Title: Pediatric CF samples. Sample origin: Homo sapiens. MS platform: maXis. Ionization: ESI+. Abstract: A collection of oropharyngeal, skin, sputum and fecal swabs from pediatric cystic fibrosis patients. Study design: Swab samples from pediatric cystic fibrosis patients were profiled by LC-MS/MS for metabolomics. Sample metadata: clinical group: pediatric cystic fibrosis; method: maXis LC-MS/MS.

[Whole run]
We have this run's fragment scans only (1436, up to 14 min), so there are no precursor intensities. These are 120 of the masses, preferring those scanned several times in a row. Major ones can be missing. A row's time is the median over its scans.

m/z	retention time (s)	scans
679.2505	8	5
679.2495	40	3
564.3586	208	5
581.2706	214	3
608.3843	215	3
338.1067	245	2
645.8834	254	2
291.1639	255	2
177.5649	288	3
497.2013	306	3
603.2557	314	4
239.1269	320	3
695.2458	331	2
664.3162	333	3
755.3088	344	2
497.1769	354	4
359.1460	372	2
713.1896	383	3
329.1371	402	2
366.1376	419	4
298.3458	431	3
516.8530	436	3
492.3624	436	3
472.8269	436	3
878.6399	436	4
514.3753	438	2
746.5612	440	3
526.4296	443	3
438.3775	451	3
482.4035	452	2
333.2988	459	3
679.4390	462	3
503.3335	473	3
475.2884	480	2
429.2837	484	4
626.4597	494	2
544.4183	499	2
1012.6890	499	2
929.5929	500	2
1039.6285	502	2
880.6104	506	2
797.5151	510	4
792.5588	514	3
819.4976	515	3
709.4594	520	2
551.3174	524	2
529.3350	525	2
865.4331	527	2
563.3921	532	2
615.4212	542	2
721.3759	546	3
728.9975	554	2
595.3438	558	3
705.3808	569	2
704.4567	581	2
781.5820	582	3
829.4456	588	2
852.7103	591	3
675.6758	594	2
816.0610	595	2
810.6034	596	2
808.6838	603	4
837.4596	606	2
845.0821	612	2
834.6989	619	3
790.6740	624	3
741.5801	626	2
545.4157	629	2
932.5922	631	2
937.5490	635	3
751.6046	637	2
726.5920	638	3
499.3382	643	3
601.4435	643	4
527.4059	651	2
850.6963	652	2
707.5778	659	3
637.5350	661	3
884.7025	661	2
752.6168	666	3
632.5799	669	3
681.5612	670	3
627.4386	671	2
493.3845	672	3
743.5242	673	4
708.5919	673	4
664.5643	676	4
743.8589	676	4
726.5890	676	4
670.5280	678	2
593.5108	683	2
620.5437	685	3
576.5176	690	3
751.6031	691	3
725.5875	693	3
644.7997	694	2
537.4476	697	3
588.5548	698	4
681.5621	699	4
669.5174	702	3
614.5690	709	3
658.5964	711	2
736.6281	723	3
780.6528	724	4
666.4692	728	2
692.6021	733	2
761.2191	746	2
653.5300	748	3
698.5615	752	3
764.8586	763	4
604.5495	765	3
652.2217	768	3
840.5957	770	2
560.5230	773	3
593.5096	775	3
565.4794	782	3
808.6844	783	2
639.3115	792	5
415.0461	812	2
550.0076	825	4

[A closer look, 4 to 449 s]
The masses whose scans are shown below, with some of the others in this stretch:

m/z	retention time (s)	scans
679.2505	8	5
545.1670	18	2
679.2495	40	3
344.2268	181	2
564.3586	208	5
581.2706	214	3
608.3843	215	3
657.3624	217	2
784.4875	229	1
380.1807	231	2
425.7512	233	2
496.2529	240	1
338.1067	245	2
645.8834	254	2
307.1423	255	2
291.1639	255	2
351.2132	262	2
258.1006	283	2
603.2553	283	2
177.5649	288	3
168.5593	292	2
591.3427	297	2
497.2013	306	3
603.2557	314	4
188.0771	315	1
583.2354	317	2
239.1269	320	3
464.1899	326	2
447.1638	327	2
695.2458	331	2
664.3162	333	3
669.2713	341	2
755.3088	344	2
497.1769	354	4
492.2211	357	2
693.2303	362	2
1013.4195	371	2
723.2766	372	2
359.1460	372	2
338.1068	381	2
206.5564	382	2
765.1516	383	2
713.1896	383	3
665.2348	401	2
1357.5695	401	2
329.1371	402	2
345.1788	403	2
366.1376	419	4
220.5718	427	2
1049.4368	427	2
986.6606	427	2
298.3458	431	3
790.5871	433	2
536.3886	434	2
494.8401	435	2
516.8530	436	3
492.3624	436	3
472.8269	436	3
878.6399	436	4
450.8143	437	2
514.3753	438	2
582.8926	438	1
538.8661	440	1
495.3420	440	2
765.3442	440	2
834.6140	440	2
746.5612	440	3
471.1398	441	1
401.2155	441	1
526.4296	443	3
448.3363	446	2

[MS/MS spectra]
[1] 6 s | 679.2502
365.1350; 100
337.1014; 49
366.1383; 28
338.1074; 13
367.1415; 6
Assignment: Formula only (level 4): C27H42N4O14S, [M+H]+.

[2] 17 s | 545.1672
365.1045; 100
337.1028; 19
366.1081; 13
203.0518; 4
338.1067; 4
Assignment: The ion is C18H34NaO17+. Another ion of the same compound would help confirm this. (p = 0.93).
Peak formulas, by exact mass:
203.0518 C6H12NaO6+
365.1045 C12H22NaO11+ (C6H12O6 lost)

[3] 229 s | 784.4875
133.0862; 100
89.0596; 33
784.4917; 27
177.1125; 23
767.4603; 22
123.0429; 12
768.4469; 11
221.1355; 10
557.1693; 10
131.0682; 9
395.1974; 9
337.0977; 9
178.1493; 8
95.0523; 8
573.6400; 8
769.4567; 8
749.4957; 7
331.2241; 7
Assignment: C34H70O18, seen as [M+NH4]+; assigned to HO-PEG17-OH, OCCOCCOCCOCCOCCOCCOCCOCCOCCOCCOCCOCCOCCOCCOCCOCCOCCO. (p = 0.92).
Ranked candidates for C34H70O18 [M+NH4]+:
HO-PEG17-OH, OCCOCCOCCOCCOCCOCCOCCOCCOCCOCCOCCOCCOCCOCCOCCOCCOCCO (92%)
none of these (8%)
Peak formulas, by exact mass:
89.0596 C4H9O2+ (piece *CCOCCO)
123.0429 C7H7O2+
133.0862 C6H13O3+ (piece *CCOCCOCCO)
177.1125 C8H17O4+ (piece *CCOCCOCCOCCO)
331.2241 C21H31O3+
337.0977 C9H21O13+
395.1974 C28H27O2+
767.4603 C34H71O18+ (NH3 lost)
784.4917 C34H74NO18+ (precursor)

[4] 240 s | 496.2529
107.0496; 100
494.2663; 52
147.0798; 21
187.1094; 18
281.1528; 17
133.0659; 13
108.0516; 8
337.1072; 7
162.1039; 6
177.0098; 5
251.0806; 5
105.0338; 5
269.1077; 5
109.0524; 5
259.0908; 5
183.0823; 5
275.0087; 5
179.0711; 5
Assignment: Ion C25H38NO9+, likely [M+NH4]+ of C25H34O9; structure open. (p = 0.96).
Ranked candidates for C25H34O9 [M+NH4]+:
OCC1OC(OC(CCc2ccc(O)cc2)CC(O)CCc2ccc(O)cc2)C(O)C(O)C1O (20%)
OCC1OC(OC(CCCCc2ccc(O)c(O)c2)CCc2ccc(O)cc2)C(O)C(O)C1O (18%)
OCC1OC(OC(CCc2ccc(O)cc2)C(O)CCCc2ccc(O)cc2)C(O)C(O)C1O (8%)
none of these (54%)
Peak formulas, by exact mass:
105.0338 C7H5O+
107.0496 C7H7O+
147.0798 C10H11O+

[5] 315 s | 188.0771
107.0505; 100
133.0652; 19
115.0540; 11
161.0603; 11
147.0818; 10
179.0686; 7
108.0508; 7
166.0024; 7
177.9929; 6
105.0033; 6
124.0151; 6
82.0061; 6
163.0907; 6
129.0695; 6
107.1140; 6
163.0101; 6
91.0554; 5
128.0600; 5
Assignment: No formula scored well. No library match.

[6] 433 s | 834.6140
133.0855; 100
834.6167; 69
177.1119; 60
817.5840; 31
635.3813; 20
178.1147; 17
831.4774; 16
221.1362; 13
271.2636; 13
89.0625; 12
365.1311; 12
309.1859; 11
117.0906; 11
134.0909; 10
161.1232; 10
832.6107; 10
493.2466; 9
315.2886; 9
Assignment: Best ion formula, uncertain: C41H88NO15+. (p = 0.57).
Ranked candidates for C41H84O15 [M+NH4]+:
CCCCCCCCCCCCCOCCOCCOCCOCCOCCOCCOCCOCCOCCOCCOCCOCCOCCOCCO (15%)
none of these (85%)
Peak formulas, by exact mass:
117.0906 C6H13O2+
133.0855 C6H13O3+
177.1119 C8H17O4+
271.2636 C17H35O2+
315.2886 C19H39O3+
493.2466 C19H41O14+
635.3813 C28H59O15+ (C13H29N lost)
817.5840 C41H85O15+ (NH3 lost)

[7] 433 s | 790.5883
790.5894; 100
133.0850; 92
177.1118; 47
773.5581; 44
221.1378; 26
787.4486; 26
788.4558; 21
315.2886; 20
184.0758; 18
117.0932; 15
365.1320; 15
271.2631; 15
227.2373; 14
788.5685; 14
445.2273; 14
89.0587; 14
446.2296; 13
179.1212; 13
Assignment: Best ion formula, uncertain: C39H84NO14+. (p = 0.57).
Ranked candidates for C39H80O14 [M+NH4]+:
CCCCCCCCCCCCCOCCOCCOCCOCCOCCOCCOCCOCCOCCOCCOCCOCCOCCO (9%)
CC(C)CCCCCCCCCCOCCOCCOCCOCCOCCOCCOCCOCCOCCOCCOCCOCCOCCO (4%)
none of these (87%)
Peak formulas, by exact mass:
89.0587 C4H9O2+
133.0850 C6H13O3+
177.1118 C8H17O4+
184.0758 C12H10NO+
221.1378 C10H21O5+
227.2373 C15H31O+
271.2631 C17H35O2+
315.2886 C19H39O3+
773.5581 C39H81O14+ (NH3 lost)
790.5894 C39H84NO14+ (precursor)

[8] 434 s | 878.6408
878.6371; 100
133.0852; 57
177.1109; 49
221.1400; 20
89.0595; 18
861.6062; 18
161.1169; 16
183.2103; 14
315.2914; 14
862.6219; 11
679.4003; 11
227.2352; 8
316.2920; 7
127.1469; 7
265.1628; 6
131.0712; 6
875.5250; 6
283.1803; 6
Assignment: Best ion formula, uncertain: C43H92NO16+. (p = 0.74).
Peak formulas, by exact mass:
89.0595 C4H9O2+
127.1469 C9H19+
133.0852 C6H13O3+
161.1169 C8H17O3+
177.1109 C8H17O4+
183.2103 C13H27+
221.1400 C13H19NO2+•
227.2352 C15H31O+
265.1628 C12H25O6+
315.2914 C22H37N+•
878.6371 C43H92NO16+ (precursor)

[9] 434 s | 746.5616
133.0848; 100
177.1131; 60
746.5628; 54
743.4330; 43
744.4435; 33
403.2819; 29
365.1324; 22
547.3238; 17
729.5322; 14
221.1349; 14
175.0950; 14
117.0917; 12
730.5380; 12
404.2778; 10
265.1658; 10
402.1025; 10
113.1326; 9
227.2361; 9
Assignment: Best ion formula, uncertain: C37H80NO13+. A better scan would help confirm this.

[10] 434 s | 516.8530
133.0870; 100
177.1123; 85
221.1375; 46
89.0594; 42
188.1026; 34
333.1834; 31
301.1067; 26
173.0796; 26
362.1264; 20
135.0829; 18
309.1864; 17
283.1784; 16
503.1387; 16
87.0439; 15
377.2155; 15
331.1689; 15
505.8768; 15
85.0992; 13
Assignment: Fragments with one fitting formula: 89.0594 C4H9O2+, 87.0439 C4H7O2+. No formula scored well. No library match.

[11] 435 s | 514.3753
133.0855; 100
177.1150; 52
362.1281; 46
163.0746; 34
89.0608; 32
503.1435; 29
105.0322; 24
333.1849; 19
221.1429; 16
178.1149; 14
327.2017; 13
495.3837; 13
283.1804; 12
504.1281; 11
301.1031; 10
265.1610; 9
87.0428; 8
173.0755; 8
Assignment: Fragments with one fitting formula: 133.0855 C6H13O3+. No formula scored well. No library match.

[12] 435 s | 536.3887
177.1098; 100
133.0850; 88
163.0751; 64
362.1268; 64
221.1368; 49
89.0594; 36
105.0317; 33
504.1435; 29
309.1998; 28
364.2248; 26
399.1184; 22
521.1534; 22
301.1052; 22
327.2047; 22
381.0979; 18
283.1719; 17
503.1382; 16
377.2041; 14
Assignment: Fragments with one fitting formula: 89.0594 C4H9O2+. No formula scored well. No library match.

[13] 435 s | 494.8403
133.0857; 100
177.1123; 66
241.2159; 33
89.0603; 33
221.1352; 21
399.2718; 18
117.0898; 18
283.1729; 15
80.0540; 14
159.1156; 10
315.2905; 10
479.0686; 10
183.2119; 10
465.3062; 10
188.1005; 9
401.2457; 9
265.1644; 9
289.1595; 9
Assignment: Fragments with one fitting formula: 159.1156 C12H15+, 133.0857 C6H13O3+, 89.0603 C4H9O2+. No formula scored well. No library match.

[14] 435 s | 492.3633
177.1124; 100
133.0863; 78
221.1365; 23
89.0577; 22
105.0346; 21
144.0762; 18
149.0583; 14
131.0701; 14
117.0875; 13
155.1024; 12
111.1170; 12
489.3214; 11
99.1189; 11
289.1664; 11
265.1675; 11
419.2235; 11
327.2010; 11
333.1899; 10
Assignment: Fragments with one fitting formula: 144.0762 C5H10N3O2+, 133.0863 C6H13O3+, 131.0701 C6H11O3+, 111.1170 C8H15+. No formula scored well. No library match.

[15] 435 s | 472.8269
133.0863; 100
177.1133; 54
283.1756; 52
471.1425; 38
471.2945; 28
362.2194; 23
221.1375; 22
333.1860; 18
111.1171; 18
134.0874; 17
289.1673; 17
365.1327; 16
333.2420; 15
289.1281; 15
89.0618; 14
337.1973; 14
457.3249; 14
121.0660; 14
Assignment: Fragments with one fitting formula: 133.0863 C6H13O3+, 111.1171 C8H15+. No formula scored well. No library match.

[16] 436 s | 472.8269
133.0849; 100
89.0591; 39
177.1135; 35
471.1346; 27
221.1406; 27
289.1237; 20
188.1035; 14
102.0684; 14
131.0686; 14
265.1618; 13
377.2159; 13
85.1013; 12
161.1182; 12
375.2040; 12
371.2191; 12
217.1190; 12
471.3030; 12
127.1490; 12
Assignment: Fragments with one fitting formula: 89.0591 C4H9O2+, 85.1013 C6H13+. No formula scored well. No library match.

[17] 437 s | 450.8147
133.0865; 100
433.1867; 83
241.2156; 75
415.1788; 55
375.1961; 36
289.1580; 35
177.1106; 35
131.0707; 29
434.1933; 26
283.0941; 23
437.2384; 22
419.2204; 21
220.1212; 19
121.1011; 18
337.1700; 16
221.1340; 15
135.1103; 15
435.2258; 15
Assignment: Fragments with one fitting formula: 131.0707 C6H11O3+, 121.1011 C9H13+. No formula scored well. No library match.

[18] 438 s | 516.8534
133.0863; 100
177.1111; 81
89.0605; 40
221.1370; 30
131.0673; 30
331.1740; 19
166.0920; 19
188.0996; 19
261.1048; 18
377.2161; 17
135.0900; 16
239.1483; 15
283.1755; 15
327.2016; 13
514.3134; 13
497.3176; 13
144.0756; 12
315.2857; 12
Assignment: Fragments with one fitting formula: 144.0756 C5H10N3O2+, 133.0863 C6H13O3+. No formula scored well. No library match.

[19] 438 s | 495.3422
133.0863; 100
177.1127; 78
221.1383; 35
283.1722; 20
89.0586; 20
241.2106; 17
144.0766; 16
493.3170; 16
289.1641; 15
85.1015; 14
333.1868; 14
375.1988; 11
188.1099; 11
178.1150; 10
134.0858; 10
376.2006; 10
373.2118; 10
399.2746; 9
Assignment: Best ion formula, uncertain: C25H52O7P+.

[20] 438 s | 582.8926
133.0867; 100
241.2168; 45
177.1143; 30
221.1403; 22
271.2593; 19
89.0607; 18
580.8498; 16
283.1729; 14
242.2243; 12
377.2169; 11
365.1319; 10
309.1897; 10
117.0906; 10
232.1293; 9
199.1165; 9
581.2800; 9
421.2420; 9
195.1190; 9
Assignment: No formula scored well. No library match.

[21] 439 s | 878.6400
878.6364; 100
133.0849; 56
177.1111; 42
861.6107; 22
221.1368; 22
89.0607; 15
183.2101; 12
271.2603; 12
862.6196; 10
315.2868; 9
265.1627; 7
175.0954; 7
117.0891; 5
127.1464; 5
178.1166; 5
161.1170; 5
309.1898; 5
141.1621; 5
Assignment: Ion C43H92NO16+, likely [M+NH4]+ of C43H88O16; structure open. (p = 0.71).
Ranked candidates for C43H88O16 [M+NH4]+:
CCCCCCCCCCCCCOCCOCCOCCOCCOCCOCCOCCOCCOCCOCCOCCOCCOCCOCCOCCO (42%)
CC(C)CCCCCCCCCCOCCOCCOCCOCCOCCOCCOCCOCCOCCOCCOCCOCCOCCOCCOCCO (7%)
none of these (51%)
Peak formulas, by exact mass:
133.0849 C6H13O3+
161.1170 C8H17O3+
175.0954 C8H15O4+
177.1111 C8H17O4+
183.2101 C13H27+
221.1368 C10H21O5+
265.1627 C12H25O6+
309.1898 C14H29O7+
315.2868 C19H39O3+
861.6107 C43H89O16+ (NH3 lost)
878.6364 C43H92NO16+ (precursor)

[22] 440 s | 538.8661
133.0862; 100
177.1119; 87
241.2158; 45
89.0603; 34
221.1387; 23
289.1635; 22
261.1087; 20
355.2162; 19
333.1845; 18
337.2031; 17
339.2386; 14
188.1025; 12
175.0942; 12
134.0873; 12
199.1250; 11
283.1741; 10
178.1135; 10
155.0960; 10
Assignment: Fragments with one fitting formula: 133.0862 C6H13O3+. No formula scored well. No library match.

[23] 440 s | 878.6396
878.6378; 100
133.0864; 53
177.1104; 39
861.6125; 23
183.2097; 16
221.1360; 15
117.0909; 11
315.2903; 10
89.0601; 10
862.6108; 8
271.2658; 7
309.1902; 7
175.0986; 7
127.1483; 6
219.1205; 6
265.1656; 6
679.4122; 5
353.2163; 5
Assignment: Ion C43H92NO16+, likely [M+NH4]+ of C43H88O16; structure open. (p = 0.71).
Ranked candidates for C43H88O16 [M+NH4]+:
CCCCCCCCCCCCCOCCOCCOCCOCCOCCOCCOCCOCCOCCOCCOCCOCCOCCOCCOCCO (42%)
CC(C)CCCCCCCCCCOCCOCCOCCOCCOCCOCCOCCOCCOCCOCCOCCOCCOCCOCCOCCO (7%)
none of these (51%)
Peak formulas, by exact mass:
89.0601 C4H9O2+
117.0909 C6H13O2+
127.1483 C9H19+
133.0864 C6H13O3+
175.0986 C11H13NO+•
183.2097 C13H27+
265.1656 C15H23NO3+•
309.1902 C14H29O7+
315.2903 C22H37N+•
353.2163 C16H33O8+
679.4122 C30H63O16+ (C13H29N lost)
861.6125 C43H89O16+ (NH3 lost)
862.6108 C42H88NO16+ (CH4 lost)
878.6378 C43H92NO16+ (precursor)

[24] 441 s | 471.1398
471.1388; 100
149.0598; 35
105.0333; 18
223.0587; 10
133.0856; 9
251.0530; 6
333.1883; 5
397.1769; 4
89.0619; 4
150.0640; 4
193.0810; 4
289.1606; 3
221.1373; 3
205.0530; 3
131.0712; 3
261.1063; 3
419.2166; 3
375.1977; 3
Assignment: Ion C23H28KO8+, likely [M+K]+ of C23H28O8; structure open. (p = 0.85).
Peak formulas, by exact mass:
105.0333 C7H5O+
133.0856 C6H13O3+
149.0598 C9H9O2+
221.1373 C10H21O5+
223.0587 C11H11O5+
471.1388 C23H28KO8+ (precursor)

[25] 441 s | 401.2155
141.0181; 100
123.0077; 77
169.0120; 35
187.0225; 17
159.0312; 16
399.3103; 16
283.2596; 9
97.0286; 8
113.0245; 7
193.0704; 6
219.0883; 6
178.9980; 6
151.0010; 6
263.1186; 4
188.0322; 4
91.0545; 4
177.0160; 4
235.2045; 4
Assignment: Ion C20H33O8+, likely [M+H]+ of C20H32O8; structure open. (p = 0.87).
Peak formulas, by exact mass:
91.0545 C7H7+
97.0286 C5H5O2+
141.0181 C6H5O4+
169.0120 C7H5O5+
187.0225 C7H7O6+
193.0704 C7H13O6+
235.2045 C16H27O+ (C4H6O7 lost)

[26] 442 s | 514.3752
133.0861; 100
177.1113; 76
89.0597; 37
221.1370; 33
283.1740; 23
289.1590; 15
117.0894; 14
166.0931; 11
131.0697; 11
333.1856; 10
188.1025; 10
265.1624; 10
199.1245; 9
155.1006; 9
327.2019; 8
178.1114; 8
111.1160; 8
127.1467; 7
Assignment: Fragments with one fitting formula: 133.0861 C6H13O3+, 111.1160 C8H15+, 89.0597 C4H9O2+. No formula scored well. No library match.

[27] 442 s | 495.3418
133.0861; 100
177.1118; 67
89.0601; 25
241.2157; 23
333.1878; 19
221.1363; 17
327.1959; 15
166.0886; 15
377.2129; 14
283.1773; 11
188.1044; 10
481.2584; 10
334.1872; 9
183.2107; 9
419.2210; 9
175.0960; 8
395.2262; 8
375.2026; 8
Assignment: Fragments with one fitting formula: 133.0861 C6H13O3+, 89.0601 C4H9O2+. No formula scored well. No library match.

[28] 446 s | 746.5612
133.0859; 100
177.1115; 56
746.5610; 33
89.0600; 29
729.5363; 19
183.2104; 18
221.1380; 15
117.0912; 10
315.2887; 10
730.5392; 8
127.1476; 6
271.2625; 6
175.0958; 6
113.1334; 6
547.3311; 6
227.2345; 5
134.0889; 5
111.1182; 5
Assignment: Best ion formula, uncertain: C37H80NO13+. (p = 0.53).
Ranked candidates for C37H76O13 [M+NH4]+:
CCCCCCCCCCCCCOCCOCCOCCOCCOCCOCCOCCOCCOCCOCCOCCOCCO (28%)
CC(C)CCCCCCCCCCOCCOCCOCCOCCOCCOCCOCCOCCOCCOCCOCCOCCO (4%)
CCCCCCC(CCCCC)COCCOCCOCCOCCOCCOCCOCCOCCOCCOCCOCCOCCO (3%)
none of these (65%)
Peak formulas, by exact mass:
89.0600 C4H9O2+
117.0912 C6H13O2+
127.1476 C9H19+
133.0859 C6H13O3+
175.0958 C8H15O4+
177.1115 C8H17O4+
183.2104 C13H27+
221.1380 C10H21O5+
271.2625 C17H35O2+
315.2887 C19H39O3+
547.3311 C24H51O13+ (C13H29N lost)
729.5363 C37H77O13+ (NH3 lost)
746.5610 C37H80NO13+ (precursor)

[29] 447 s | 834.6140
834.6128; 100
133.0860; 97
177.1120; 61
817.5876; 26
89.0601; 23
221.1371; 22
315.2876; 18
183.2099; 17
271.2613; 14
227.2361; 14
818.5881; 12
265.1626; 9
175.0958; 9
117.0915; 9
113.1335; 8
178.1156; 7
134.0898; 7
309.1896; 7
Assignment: Best ion formula, uncertain: C41H88NO15+. (p = 0.68).
Ranked candidates for C41H84O15 [M+NH4]+:
CCCCCCCCCCCCCOCCOCCOCCOCCOCCOCCOCCOCCOCCOCCOCCOCCOCCOCCO (32%)
CC(C)CCCCCCCCCCOCCOCCOCCOCCOCCOCCOCCOCCOCCOCCOCCOCCOCCOCCO (5%)
none of these (63%)
Peak formulas, by exact mass:
89.0601 C4H9O2+
117.0915 C6H13O2+
133.0860 C6H13O3+
175.0958 C8H15O4+
177.1120 C8H17O4+
183.2099 C13H27+
221.1371 C10H21O5+
227.2361 C15H31O+
265.1626 C12H25O6+
271.2613 C17H35O2+
309.1896 C14H29O7+
315.2876 C19H39O3+
817.5876 C41H85O15+ (NH3 lost)
834.6128 C41H88NO15+ (precursor)

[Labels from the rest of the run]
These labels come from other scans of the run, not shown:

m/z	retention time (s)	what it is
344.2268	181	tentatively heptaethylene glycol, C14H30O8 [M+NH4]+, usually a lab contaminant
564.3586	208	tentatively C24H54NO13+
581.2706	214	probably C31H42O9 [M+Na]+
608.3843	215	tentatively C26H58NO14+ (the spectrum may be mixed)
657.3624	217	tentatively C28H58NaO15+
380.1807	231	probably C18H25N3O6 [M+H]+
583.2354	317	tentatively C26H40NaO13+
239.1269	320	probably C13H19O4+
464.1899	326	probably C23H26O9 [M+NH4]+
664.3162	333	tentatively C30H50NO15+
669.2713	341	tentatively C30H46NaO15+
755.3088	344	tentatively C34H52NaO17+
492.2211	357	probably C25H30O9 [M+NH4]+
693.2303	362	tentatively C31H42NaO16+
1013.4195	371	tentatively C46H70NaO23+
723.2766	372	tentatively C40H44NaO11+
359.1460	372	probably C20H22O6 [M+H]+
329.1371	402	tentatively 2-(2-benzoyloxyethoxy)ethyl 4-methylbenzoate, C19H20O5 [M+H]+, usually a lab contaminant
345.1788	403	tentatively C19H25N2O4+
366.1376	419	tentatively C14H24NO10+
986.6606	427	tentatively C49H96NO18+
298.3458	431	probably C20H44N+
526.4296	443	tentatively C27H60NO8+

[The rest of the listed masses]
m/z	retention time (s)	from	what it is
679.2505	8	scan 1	probably C27H42N4O14S [M+H]+
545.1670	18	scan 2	probably C18H34NaO17+
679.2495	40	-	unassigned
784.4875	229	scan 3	HO-PEG17-OH, C34H70O18 [M+NH4]+, usually a lab contaminant
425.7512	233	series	probably a PEG-type polymer or detergent, one of a series 44.026 Da apart in neutral mass
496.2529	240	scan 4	probably C25H34O9 [M+NH4]+
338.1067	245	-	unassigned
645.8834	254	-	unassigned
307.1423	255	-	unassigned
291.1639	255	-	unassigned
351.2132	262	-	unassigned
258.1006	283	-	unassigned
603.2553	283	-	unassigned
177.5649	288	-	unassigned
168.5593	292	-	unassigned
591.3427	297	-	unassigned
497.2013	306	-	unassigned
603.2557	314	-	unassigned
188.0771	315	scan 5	unassigned
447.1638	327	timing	probably [M+H]+ of the molecule that gives 464.1899 (C23H26O9)
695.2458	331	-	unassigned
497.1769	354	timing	probably [M+Na]+ of the molecule that gives 492.2211 (C25H30O9)
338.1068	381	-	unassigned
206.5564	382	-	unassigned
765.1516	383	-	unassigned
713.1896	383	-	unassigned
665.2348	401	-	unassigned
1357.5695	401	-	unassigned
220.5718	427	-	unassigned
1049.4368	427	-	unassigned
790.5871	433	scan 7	tentatively C39H84NO14+
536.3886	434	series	probably a PEG-type polymer or detergent, one of a series 44.026 Da apart in neutral mass
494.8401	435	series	probably a PEG-type polymer or detergent, one of a series 44.026 Da apart in neutral mass
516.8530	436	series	probably a PEG-type polymer or detergent, one of a series 44.026 Da apart in neutral mass
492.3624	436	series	probably a PEG-type polymer or detergent, one of a series 44.026 Da apart in neutral mass
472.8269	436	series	probably a PEG-type polymer or detergent, one of a series 44.026 Da apart in neutral mass
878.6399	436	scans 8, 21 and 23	probably C43H88O16 [M+NH4]+
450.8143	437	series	probably a PEG-type polymer or detergent, one of a series 44.026 Da apart in neutral mass
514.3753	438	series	probably a PEG-type polymer or detergent, one of a series 44.026 Da apart in neutral mass
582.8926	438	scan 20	unassigned
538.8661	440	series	probably a PEG-type polymer or detergent, one of a series 44.026 Da apart in neutral mass
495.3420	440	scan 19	tentatively C25H52O7P+
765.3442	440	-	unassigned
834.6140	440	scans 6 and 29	tentatively C41H88NO15+
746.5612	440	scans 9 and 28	tentatively C37H80NO13+
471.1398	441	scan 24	probably C23H28O8 [M+K]+
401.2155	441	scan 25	probably C20H32O8 [M+H]+
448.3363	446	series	probably a PEG-type polymer or detergent, one of a series 44.026 Da apart in neutral mass

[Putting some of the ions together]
- At 326 s, 2 masses probably come from one molecule, C23H26O9: 464.1899 [M+NH4]+ and 447.1638 [M+H]+.
- At 357 s, 2 masses probably come from one molecule, C25H30O9: 492.2211 [M+NH4]+ and 497.1769 [M+Na]+.